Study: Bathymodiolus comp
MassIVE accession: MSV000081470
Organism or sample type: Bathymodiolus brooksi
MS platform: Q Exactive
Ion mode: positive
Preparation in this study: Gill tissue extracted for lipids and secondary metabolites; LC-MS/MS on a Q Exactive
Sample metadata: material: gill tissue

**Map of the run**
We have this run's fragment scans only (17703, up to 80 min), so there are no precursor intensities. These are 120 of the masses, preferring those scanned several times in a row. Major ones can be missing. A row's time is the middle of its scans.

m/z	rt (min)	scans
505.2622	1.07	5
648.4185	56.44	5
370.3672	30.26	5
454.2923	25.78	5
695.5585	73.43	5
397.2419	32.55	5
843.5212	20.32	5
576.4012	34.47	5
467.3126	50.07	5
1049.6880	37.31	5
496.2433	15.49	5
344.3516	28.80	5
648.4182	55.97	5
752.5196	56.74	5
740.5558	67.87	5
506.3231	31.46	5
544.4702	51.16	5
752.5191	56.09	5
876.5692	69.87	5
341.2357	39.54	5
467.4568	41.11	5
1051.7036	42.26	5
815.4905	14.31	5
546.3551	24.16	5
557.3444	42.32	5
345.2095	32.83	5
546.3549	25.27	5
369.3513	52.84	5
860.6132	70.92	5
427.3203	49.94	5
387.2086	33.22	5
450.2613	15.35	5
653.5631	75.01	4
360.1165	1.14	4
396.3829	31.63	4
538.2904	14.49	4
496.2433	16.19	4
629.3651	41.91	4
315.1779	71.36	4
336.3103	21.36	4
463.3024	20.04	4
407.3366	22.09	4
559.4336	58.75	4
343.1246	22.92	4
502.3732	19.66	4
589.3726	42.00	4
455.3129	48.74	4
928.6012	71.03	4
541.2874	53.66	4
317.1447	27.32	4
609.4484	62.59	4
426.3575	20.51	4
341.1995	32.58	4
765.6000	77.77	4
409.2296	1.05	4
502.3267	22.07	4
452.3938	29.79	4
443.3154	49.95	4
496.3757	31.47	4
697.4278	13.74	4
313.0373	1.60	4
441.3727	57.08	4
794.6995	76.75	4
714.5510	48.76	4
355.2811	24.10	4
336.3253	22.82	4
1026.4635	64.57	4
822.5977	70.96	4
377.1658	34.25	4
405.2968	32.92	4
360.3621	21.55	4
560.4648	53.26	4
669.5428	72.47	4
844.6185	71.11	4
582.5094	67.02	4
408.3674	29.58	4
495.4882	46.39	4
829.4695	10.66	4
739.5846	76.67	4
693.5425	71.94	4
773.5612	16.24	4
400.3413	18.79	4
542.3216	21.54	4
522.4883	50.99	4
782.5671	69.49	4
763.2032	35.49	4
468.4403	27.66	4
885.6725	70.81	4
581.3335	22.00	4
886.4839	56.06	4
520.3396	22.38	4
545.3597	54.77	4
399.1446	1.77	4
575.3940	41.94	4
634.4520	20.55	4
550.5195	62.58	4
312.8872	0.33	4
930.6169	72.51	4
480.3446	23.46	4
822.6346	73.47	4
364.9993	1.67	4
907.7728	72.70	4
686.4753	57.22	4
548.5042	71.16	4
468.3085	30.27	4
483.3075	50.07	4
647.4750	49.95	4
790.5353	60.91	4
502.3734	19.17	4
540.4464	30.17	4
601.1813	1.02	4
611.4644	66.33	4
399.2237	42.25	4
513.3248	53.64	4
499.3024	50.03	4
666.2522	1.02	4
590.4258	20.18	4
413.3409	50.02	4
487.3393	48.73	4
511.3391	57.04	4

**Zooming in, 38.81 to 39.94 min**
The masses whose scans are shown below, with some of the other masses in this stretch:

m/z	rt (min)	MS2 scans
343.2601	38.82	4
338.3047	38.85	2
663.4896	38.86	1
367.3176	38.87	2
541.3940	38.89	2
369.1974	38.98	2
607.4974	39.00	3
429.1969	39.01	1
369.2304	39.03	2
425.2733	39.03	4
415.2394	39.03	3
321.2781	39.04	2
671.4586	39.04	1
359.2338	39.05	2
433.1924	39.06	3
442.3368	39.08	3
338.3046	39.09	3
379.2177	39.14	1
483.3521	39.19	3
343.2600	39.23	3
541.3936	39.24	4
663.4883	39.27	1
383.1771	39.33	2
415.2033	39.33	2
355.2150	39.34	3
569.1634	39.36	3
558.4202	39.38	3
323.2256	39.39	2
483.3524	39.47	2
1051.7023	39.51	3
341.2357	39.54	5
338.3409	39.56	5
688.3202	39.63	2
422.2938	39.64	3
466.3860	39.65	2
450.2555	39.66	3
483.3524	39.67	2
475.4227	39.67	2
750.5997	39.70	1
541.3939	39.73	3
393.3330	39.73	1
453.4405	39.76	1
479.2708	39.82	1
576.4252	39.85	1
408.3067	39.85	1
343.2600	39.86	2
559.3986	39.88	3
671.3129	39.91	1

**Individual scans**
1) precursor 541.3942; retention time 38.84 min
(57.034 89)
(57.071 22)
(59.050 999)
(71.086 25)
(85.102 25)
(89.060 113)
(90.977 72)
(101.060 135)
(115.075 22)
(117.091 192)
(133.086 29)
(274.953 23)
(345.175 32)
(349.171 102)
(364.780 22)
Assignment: [M+H]+ of C27H56O10; best candidate, uncertain: PPG (9), CC(O)COC(C)COC(C)COC(C)COC(C)COC(C)COC(C)COC(C)COC(C)CO. Confidence 0.62. Likely class: Organooxygen compounds.
Structure candidates for C27H56O10 [M+H]+, most likely first:
PPG (9), CC(O)COC(C)COC(C)COC(C)COC(C)COC(C)COC(C)COC(C)COC(C)CO (62%)
other (38%)
Fragment ions:
m/z 57.034 C3H5O+
m/z 59.050 C3H7O+
m/z 89.060 C4H9O2+
m/z 101.060 C5H9O2+
m/z 117.091 C6H13O2+

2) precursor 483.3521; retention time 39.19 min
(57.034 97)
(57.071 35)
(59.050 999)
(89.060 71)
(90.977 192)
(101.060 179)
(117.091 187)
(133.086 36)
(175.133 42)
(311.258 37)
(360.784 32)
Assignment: PPG (8), CC(O)COC(C)COC(C)COC(C)COC(C)COC(C)COC(C)COC(C)CO or a close isomer (C24H50O9, [M+H]+). Confidence 0.93. Likely class: Organooxygen compounds.
Structure candidates for C24H50O9 [M+H]+, most likely first:
PPG (8), CC(O)COC(C)COC(C)COC(C)COC(C)COC(C)COC(C)COC(C)CO (43%)
other (57%)
Fragment ions:
m/z 57.034 C3H5O+
m/z 59.050 C3H7O+
m/z 89.060 C4H9O2+
m/z 101.060 C5H9O2+
m/z 117.091 C6H13O2+
m/z 175.133 C9H19O3+

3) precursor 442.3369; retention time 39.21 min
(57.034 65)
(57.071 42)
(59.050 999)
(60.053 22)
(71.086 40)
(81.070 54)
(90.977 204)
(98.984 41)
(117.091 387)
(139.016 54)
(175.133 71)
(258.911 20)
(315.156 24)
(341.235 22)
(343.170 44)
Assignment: PPG (7), CC(O)COC(C)COC(C)COC(C)COC(C)COC(C)COC(C)CO or a close isomer (C21H44O8, [M+NH4]+). Confidence 0.93. Likely class: Organooxygen compounds.
Structure candidates for C21H44O8 [M+NH4]+, most likely first:
PPG (7), CC(O)COC(C)COC(C)COC(C)COC(C)COC(C)COC(C)CO (34%)
CC(O)COCC(C)OCC(C)OCC(C)OCC(C)OCC(C)OCC(C)O (6%)
other (60%)
Fragment ions:
m/z 57.034 C3H5O+
m/z 57.071 C4H9+
m/z 59.050 C3H7O+
m/z 71.086 C5H11+
m/z 81.070 C6H9+
m/z 117.091 C6H13O2+
m/z 175.133 C9H19O3+

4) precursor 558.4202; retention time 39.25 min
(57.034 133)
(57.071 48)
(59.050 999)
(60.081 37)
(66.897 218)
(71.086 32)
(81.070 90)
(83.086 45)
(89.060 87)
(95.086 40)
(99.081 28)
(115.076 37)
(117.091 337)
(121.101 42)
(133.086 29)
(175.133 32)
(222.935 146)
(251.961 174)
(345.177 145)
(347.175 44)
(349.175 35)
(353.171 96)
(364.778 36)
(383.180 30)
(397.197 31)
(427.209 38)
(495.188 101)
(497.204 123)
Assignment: PPG (9), CC(O)COC(C)COC(C)COC(C)COC(C)COC(C)COC(C)COC(C)COC(C)CO or a close isomer (C27H56O10, [M+NH4]+). Confidence 0.90. Likely class: Organooxygen compounds.
Structure candidates for C27H56O10 [M+NH4]+, most likely first:
PPG (9), CC(O)COC(C)COC(C)COC(C)COC(C)COC(C)COC(C)COC(C)COC(C)CO (46%)
other (54%)
Fragment ions:
m/z 57.034 C3H5O+
m/z 57.071 C4H9+
m/z 59.050 C3H7O+
m/z 81.070 C6H9+
m/z 83.086 C6H11+
m/z 89.060 C4H9O2+
m/z 95.086 C7H11+
m/z 117.091 C6H13O2+
m/z 121.101 C9H13+
m/z 345.177 C13H29O10+

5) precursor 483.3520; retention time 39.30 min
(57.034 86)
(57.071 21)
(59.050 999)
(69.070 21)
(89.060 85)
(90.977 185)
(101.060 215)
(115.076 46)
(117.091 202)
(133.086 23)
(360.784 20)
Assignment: C24H50O9, [M+H]+: PPG (8) or an isomer (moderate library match). CC(O)COC(C)COC(C)COC(C)COC(C)COC(C)COC(C)COC(C)CO. Belongs to Organic oxygen compounds / Organooxygen compounds.
Fragment ions:
m/z 57.034 C3H5O+
m/z 59.050 C3H7O+
m/z 115.076 C6H11O2+
m/z 117.091 C6H13O2+

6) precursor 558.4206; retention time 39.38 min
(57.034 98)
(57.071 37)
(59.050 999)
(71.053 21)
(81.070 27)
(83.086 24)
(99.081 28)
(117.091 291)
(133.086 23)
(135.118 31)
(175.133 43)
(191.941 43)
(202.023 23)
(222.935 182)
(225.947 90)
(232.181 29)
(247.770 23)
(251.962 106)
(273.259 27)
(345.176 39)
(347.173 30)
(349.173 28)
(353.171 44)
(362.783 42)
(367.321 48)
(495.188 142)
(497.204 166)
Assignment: PPG (9), CC(O)COC(C)COC(C)COC(C)COC(C)COC(C)COC(C)COC(C)COC(C)CO or a close isomer (C27H56O10, [M+NH4]+). Confidence 0.93. Likely class: Organooxygen compounds.
Structure candidates for C27H56O10 [M+NH4]+, most likely first:
PPG (9), CC(O)COC(C)COC(C)COC(C)COC(C)COC(C)COC(C)COC(C)COC(C)CO (47%)
other (53%)
Fragment ions:
m/z 57.034 C3H5O+
m/z 59.050 C3H7O+
m/z 117.091 C6H13O2+
m/z 175.133 C9H19O3+

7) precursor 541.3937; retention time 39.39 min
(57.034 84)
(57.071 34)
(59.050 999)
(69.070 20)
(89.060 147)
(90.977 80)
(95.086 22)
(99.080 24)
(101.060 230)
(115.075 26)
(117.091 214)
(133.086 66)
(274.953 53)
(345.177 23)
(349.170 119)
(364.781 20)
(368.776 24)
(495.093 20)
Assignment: Level 3: C27H56O10 | [M+H]+ | PPG (9) or isomer | CC(O)COC(C)COC(C)COC(C)COC(C)COC(C)COC(C)COC(C)COC(C)CO. Belongs to Organic oxygen compounds > Organooxygen compounds.
Fragment ions:
m/z 57.034 C3H5O+
m/z 59.050 C3H7O+
m/z 99.080 C6H11O+
m/z 115.075 C6H11O2+
m/z 117.091 C6H13O2+

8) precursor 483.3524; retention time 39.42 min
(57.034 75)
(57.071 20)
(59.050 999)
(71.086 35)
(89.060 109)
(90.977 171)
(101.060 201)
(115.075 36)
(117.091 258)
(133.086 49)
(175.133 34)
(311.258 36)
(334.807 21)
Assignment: PPG (8), CC(O)COC(C)COC(C)COC(C)COC(C)COC(C)COC(C)COC(C)CO or a close isomer (C24H50O9, [M+H]+). Confidence 0.93. Likely class: Organooxygen compounds.
Structure candidates for C24H50O9 [M+H]+, most likely first:
PPG (8), CC(O)COC(C)COC(C)COC(C)COC(C)COC(C)COC(C)COC(C)CO (43%)
other (57%)
Fragment ions:
m/z 57.034 C3H5O+
m/z 59.050 C3H7O+
m/z 89.060 C4H9O2+
m/z 101.060 C5H9O2+
m/z 117.091 C6H13O2+
m/z 133.086 C6H13O3+

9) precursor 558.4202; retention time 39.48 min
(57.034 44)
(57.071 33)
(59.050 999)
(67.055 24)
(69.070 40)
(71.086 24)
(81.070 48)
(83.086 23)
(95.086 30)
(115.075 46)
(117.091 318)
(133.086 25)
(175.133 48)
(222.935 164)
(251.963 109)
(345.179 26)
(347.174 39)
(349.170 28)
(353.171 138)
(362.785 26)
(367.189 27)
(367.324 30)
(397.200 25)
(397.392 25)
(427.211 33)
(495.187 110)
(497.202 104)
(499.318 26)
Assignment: PPG (9), CC(O)COC(C)COC(C)COC(C)COC(C)COC(C)COC(C)COC(C)COC(C)CO or a close isomer (C27H56O10, [M+NH4]+). Confidence 0.92. Likely class: Organooxygen compounds.
Structure candidates for C27H56O10 [M+NH4]+, most likely first:
PPG (9), CC(O)COC(C)COC(C)COC(C)COC(C)COC(C)COC(C)COC(C)COC(C)CO (46%)
other (54%)
Fragment ions:
m/z 57.034 C3H5O+
m/z 59.050 C3H7O+
m/z 81.070 C6H9+
m/z 115.075 C6H11O2+
m/z 117.091 C6H13O2+
m/z 175.133 C9H19O3+

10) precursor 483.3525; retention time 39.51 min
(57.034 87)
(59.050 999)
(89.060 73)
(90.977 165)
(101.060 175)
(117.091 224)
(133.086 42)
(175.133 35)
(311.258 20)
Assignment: Level 3: C24H50O9 | [M+H]+ | PPG (8) or isomer | CC(O)COC(C)COC(C)COC(C)COC(C)COC(C)COC(C)COC(C)CO. Compound class: Organooxygen compounds.
Fragment ions:
m/z 57.034 C3H5O+
m/z 59.050 C3H7O+
m/z 117.091 C6H13O2+
m/z 175.133 C9H19O3+

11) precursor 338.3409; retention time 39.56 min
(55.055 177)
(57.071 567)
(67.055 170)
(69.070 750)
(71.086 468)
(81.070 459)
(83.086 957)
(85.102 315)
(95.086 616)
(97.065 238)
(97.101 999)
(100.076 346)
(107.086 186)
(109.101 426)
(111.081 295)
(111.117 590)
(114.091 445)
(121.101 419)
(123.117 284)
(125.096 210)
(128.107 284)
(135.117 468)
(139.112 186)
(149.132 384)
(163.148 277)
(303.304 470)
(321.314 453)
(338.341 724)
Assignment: The ion is C22H44NO+. Confidence 1.00. Likely class: Fatty Acyls. May be an in-source fragment.
Fragment ions:
m/z 55.055 C4H7+
m/z 57.071 C4H9+
m/z 67.055 C5H7+
m/z 69.070 C5H9+
m/z 71.086 C5H11+
m/z 81.070 C6H9+
m/z 83.086 C6H11+
m/z 85.102 C6H13+
m/z 95.086 C7H11+
m/z 97.065 C6H9O+
m/z 97.101 C7H13+
m/z 100.076 C5H10NO+
m/z 107.086 C8H11+
m/z 109.101 C8H13+
m/z 111.081 C7H11O+
m/z 111.117 C8H15+
m/z 114.091 C6H12NO+
m/z 121.101 C9H13+
m/z 123.117 C9H15+
m/z 125.096 C8H13O+
m/z 128.107 C7H14NO+
m/z 135.117 C10H15+
m/z 139.112 C9H15O+
m/z 149.132 C11H17+
m/z 163.148 C12H19+
m/z 338.341 C22H44NO+ (precursor)

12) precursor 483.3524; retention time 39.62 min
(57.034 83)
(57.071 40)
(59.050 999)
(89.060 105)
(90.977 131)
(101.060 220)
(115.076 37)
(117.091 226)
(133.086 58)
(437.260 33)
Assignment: [M+H]+ of C24H50O9. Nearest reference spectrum PPG (8), CC(O)COC(C)COC(C)COC(C)COC(C)COC(C)COC(C)COC(C)CO; the fit is partial, so an isomer is as likely. (Organic oxygen compounds / Organooxygen compounds).
Fragment ions:
m/z 57.034 C3H5O+
m/z 59.050 C3H7O+
m/z 115.076 C6H11O2+
m/z 117.091 C6H13O2+

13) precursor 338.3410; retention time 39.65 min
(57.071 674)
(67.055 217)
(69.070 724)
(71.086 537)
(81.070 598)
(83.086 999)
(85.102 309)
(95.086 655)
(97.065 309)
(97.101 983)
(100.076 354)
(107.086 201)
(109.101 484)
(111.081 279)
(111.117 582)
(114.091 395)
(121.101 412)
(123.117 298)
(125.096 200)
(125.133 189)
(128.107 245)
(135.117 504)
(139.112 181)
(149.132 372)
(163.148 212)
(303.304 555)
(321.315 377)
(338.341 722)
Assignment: The ion is C22H44NO+. Confidence 1.00. Likely class: Fatty Acyls. May be an in-source fragment.
Fragment ions:
m/z 57.071 C4H9+
m/z 67.055 C5H7+
m/z 69.070 C5H9+
m/z 71.086 C5H11+
m/z 81.070 C6H9+
m/z 83.086 C6H11+
m/z 85.102 C6H13+
m/z 95.086 C7H11+
m/z 97.065 C6H9O+
m/z 97.101 C7H13+
m/z 100.076 C5H10NO+
m/z 107.086 C8H11+
m/z 109.101 C8H13+
m/z 111.081 C7H11O+
m/z 111.117 C8H15+
m/z 114.091 C6H12NO+
m/z 121.101 C9H13+
m/z 123.117 C9H15+
m/z 125.096 C8H13O+
m/z 125.133 C9H17+
m/z 128.107 C7H14NO+
m/z 135.117 C10H15+
m/z 139.112 C9H15O+
m/z 149.132 C11H17+
m/z 163.148 C12H19+
m/z 321.315 C22H41O+ (NH3 lost)
m/z 338.341 C22H44NO+ (precursor)

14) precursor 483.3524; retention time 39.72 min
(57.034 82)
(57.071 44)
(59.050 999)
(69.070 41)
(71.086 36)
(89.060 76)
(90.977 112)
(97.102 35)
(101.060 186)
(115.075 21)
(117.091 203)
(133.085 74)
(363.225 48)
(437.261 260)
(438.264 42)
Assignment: C24H50O9, [M+H]+: PPG (8) or an isomer (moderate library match). CC(O)COC(C)COC(C)COC(C)COC(C)COC(C)COC(C)COC(C)CO. (Organic oxygen compounds / Organooxygen compounds).
Fragment ions:
m/z 57.034 C3H5O+
m/z 59.050 C3H7O+
m/z 115.075 C6H11O2+
m/z 117.091 C6H13O2+

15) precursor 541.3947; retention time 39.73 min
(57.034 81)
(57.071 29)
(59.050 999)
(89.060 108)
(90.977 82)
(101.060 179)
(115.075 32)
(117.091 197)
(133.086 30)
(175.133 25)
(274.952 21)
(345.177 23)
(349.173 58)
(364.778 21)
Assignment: [M+H]+ of C27H56O10. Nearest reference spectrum PPG (9), CC(O)COC(C)COC(C)COC(C)COC(C)COC(C)COC(C)COC(C)COC(C)CO; the fit is partial, so an isomer is as likely. Belongs to Organooxygen compounds.
Fragment ions:
m/z 57.034 C3H5O+
m/z 59.050 C3H7O+
m/z 115.075 C6H11O2+
m/z 117.091 C6H13O2+
m/z 175.133 C9H19O3+

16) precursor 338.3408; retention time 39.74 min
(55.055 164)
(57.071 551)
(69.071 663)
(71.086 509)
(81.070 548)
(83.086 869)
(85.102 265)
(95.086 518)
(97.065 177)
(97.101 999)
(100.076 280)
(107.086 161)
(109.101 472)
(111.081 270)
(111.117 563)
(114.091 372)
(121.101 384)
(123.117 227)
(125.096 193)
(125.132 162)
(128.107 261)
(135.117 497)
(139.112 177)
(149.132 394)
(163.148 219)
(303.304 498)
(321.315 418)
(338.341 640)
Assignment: FA 22:1 amide, C22H43NO, [M+H]+ (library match). Compound class: fatty acid amide.
Fragment ions:
m/z 57.071 C4H9+
m/z 69.071 C5H9+
m/z 71.086 C5H11+
m/z 81.070 C6H9+
m/z 83.086 C6H11+
m/z 85.102 C6H13+
m/z 95.086 C7H11+
m/z 97.065 C6H9O+
m/z 97.101 C7H13+
m/z 100.076 C5H10NO+
m/z 107.086 C8H11+
m/z 109.101 C8H13+
m/z 111.081 C7H11O+
m/z 111.117 C8H15+
m/z 114.091 C6H12NO+
m/z 121.101 C9H13+
m/z 123.117 C9H15+
m/z 125.096 C8H13O+
m/z 125.132 C9H17+
m/z 128.107 C7H14NO+
m/z 135.117 C10H15+
m/z 139.112 C9H15O+
m/z 149.132 C11H17+
m/z 163.148 C12H19+
m/z 338.341 C22H44NO+ (precursor)

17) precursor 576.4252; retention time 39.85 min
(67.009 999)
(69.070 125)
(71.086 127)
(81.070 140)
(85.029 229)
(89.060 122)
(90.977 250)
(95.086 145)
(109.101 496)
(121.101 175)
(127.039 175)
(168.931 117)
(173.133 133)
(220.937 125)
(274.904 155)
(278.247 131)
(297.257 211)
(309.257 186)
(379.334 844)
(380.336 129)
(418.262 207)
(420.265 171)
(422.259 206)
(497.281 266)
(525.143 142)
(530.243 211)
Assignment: Best ion formula, uncertain: C34H58NO6+. Another ion of the same compound would help confirm this.

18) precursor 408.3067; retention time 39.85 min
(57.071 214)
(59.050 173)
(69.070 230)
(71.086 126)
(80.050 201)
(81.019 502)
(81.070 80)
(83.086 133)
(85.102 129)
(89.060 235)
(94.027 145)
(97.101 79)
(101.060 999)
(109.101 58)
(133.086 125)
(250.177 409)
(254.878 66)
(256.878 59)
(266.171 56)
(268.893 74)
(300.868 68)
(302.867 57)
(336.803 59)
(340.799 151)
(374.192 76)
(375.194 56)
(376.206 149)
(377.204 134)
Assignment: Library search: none. Formula: undetermined. Fragments with one fitting formula: 109.101 C8H13+, 101.060 C5H9O2+, 97.101 C7H13+, 89.060 C4H9O2+, 85.102 C6H13+, 83.086 C6H11+, 81.070 C6H9+, 80.050 C5H6N+, 71.086 C5H11+, 69.070 C5H9+, 59.050 C3H7O+, 57.071 C4H9+. Possible markers: 89.060 (polyethylene glycol unit).

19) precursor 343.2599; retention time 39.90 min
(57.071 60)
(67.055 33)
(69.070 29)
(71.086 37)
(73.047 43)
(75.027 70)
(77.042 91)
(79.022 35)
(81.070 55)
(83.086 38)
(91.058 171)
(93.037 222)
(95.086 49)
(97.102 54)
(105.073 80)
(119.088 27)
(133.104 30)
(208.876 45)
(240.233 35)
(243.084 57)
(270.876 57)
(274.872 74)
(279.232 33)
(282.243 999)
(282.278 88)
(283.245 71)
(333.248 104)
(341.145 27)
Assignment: Best ion formula, uncertain: C18H35N2O4+. Confidence 0.73.
Fragment ions:
m/z 57.071 C4H9+
m/z 81.070 C6H9+
m/z 95.086 C7H11+
m/z 97.102 C7H13+
m/z 282.243 C17H32NO2+ (CH3NO2 lost)

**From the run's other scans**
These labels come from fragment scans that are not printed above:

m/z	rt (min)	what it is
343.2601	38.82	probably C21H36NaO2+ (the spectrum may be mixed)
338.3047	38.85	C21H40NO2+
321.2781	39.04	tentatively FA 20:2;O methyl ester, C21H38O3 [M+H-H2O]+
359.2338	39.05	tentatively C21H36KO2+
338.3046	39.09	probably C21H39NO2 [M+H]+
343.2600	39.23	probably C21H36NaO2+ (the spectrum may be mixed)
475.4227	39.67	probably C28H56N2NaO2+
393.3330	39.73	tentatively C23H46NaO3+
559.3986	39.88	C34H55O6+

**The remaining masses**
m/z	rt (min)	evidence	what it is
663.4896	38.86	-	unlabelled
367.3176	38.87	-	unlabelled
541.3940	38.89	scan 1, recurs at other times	tentatively PPG (9), C27H56O10 [M+H]+, usually a lab contaminant (perhaps background, or a peak's tail)
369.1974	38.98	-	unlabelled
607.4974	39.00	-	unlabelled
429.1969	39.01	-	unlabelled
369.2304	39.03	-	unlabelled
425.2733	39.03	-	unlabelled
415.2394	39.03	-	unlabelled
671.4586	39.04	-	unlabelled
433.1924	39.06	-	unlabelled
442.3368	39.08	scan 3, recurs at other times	PPG (7) or an isomer, C21H44O8 [M+NH4]+, usually a lab contaminant (perhaps background, or a peak's tail)
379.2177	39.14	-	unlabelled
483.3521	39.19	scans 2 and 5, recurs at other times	PPG (8) or an isomer, C24H50O9 [M+H]+, usually a lab contaminant (perhaps background, or a peak's tail)
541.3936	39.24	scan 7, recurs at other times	tentatively PPG (9) or an isomer, C27H56O10 [M+H]+, usually a lab contaminant (perhaps background, or a peak's tail)
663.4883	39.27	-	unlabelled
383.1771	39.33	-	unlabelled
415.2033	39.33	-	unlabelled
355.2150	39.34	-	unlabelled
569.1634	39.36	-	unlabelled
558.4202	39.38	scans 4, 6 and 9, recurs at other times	PPG (9) or an isomer, C27H56O10 [M+NH4]+, usually a lab contaminant (perhaps background, or a peak's tail)
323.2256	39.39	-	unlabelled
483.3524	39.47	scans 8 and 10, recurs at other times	PPG (8) or an isomer, C24H50O9 [M+H]+, usually a lab contaminant (perhaps background, or a peak's tail)
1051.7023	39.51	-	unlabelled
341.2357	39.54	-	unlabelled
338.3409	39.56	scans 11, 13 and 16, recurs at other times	putatively FA 22:1 amide, C22H43NO [M+H]+, usually a lab contaminant (perhaps background, or a peak's tail)
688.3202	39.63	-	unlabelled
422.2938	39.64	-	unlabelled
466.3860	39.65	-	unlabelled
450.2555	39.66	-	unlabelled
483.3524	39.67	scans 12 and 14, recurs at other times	tentatively PPG (8) or an isomer, C24H50O9 [M+H]+, usually a lab contaminant (perhaps background, or a peak's tail)
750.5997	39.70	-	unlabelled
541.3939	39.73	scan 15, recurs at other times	tentatively PPG (9) or an isomer, C27H56O10 [M+H]+, usually a lab contaminant (perhaps background, or a peak's tail)
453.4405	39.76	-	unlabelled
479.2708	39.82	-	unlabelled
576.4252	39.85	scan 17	tentatively C34H58NO6+
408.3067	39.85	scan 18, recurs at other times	unlabelled (perhaps background, or a peak's tail)
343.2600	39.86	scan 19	tentatively C18H35N2O4+
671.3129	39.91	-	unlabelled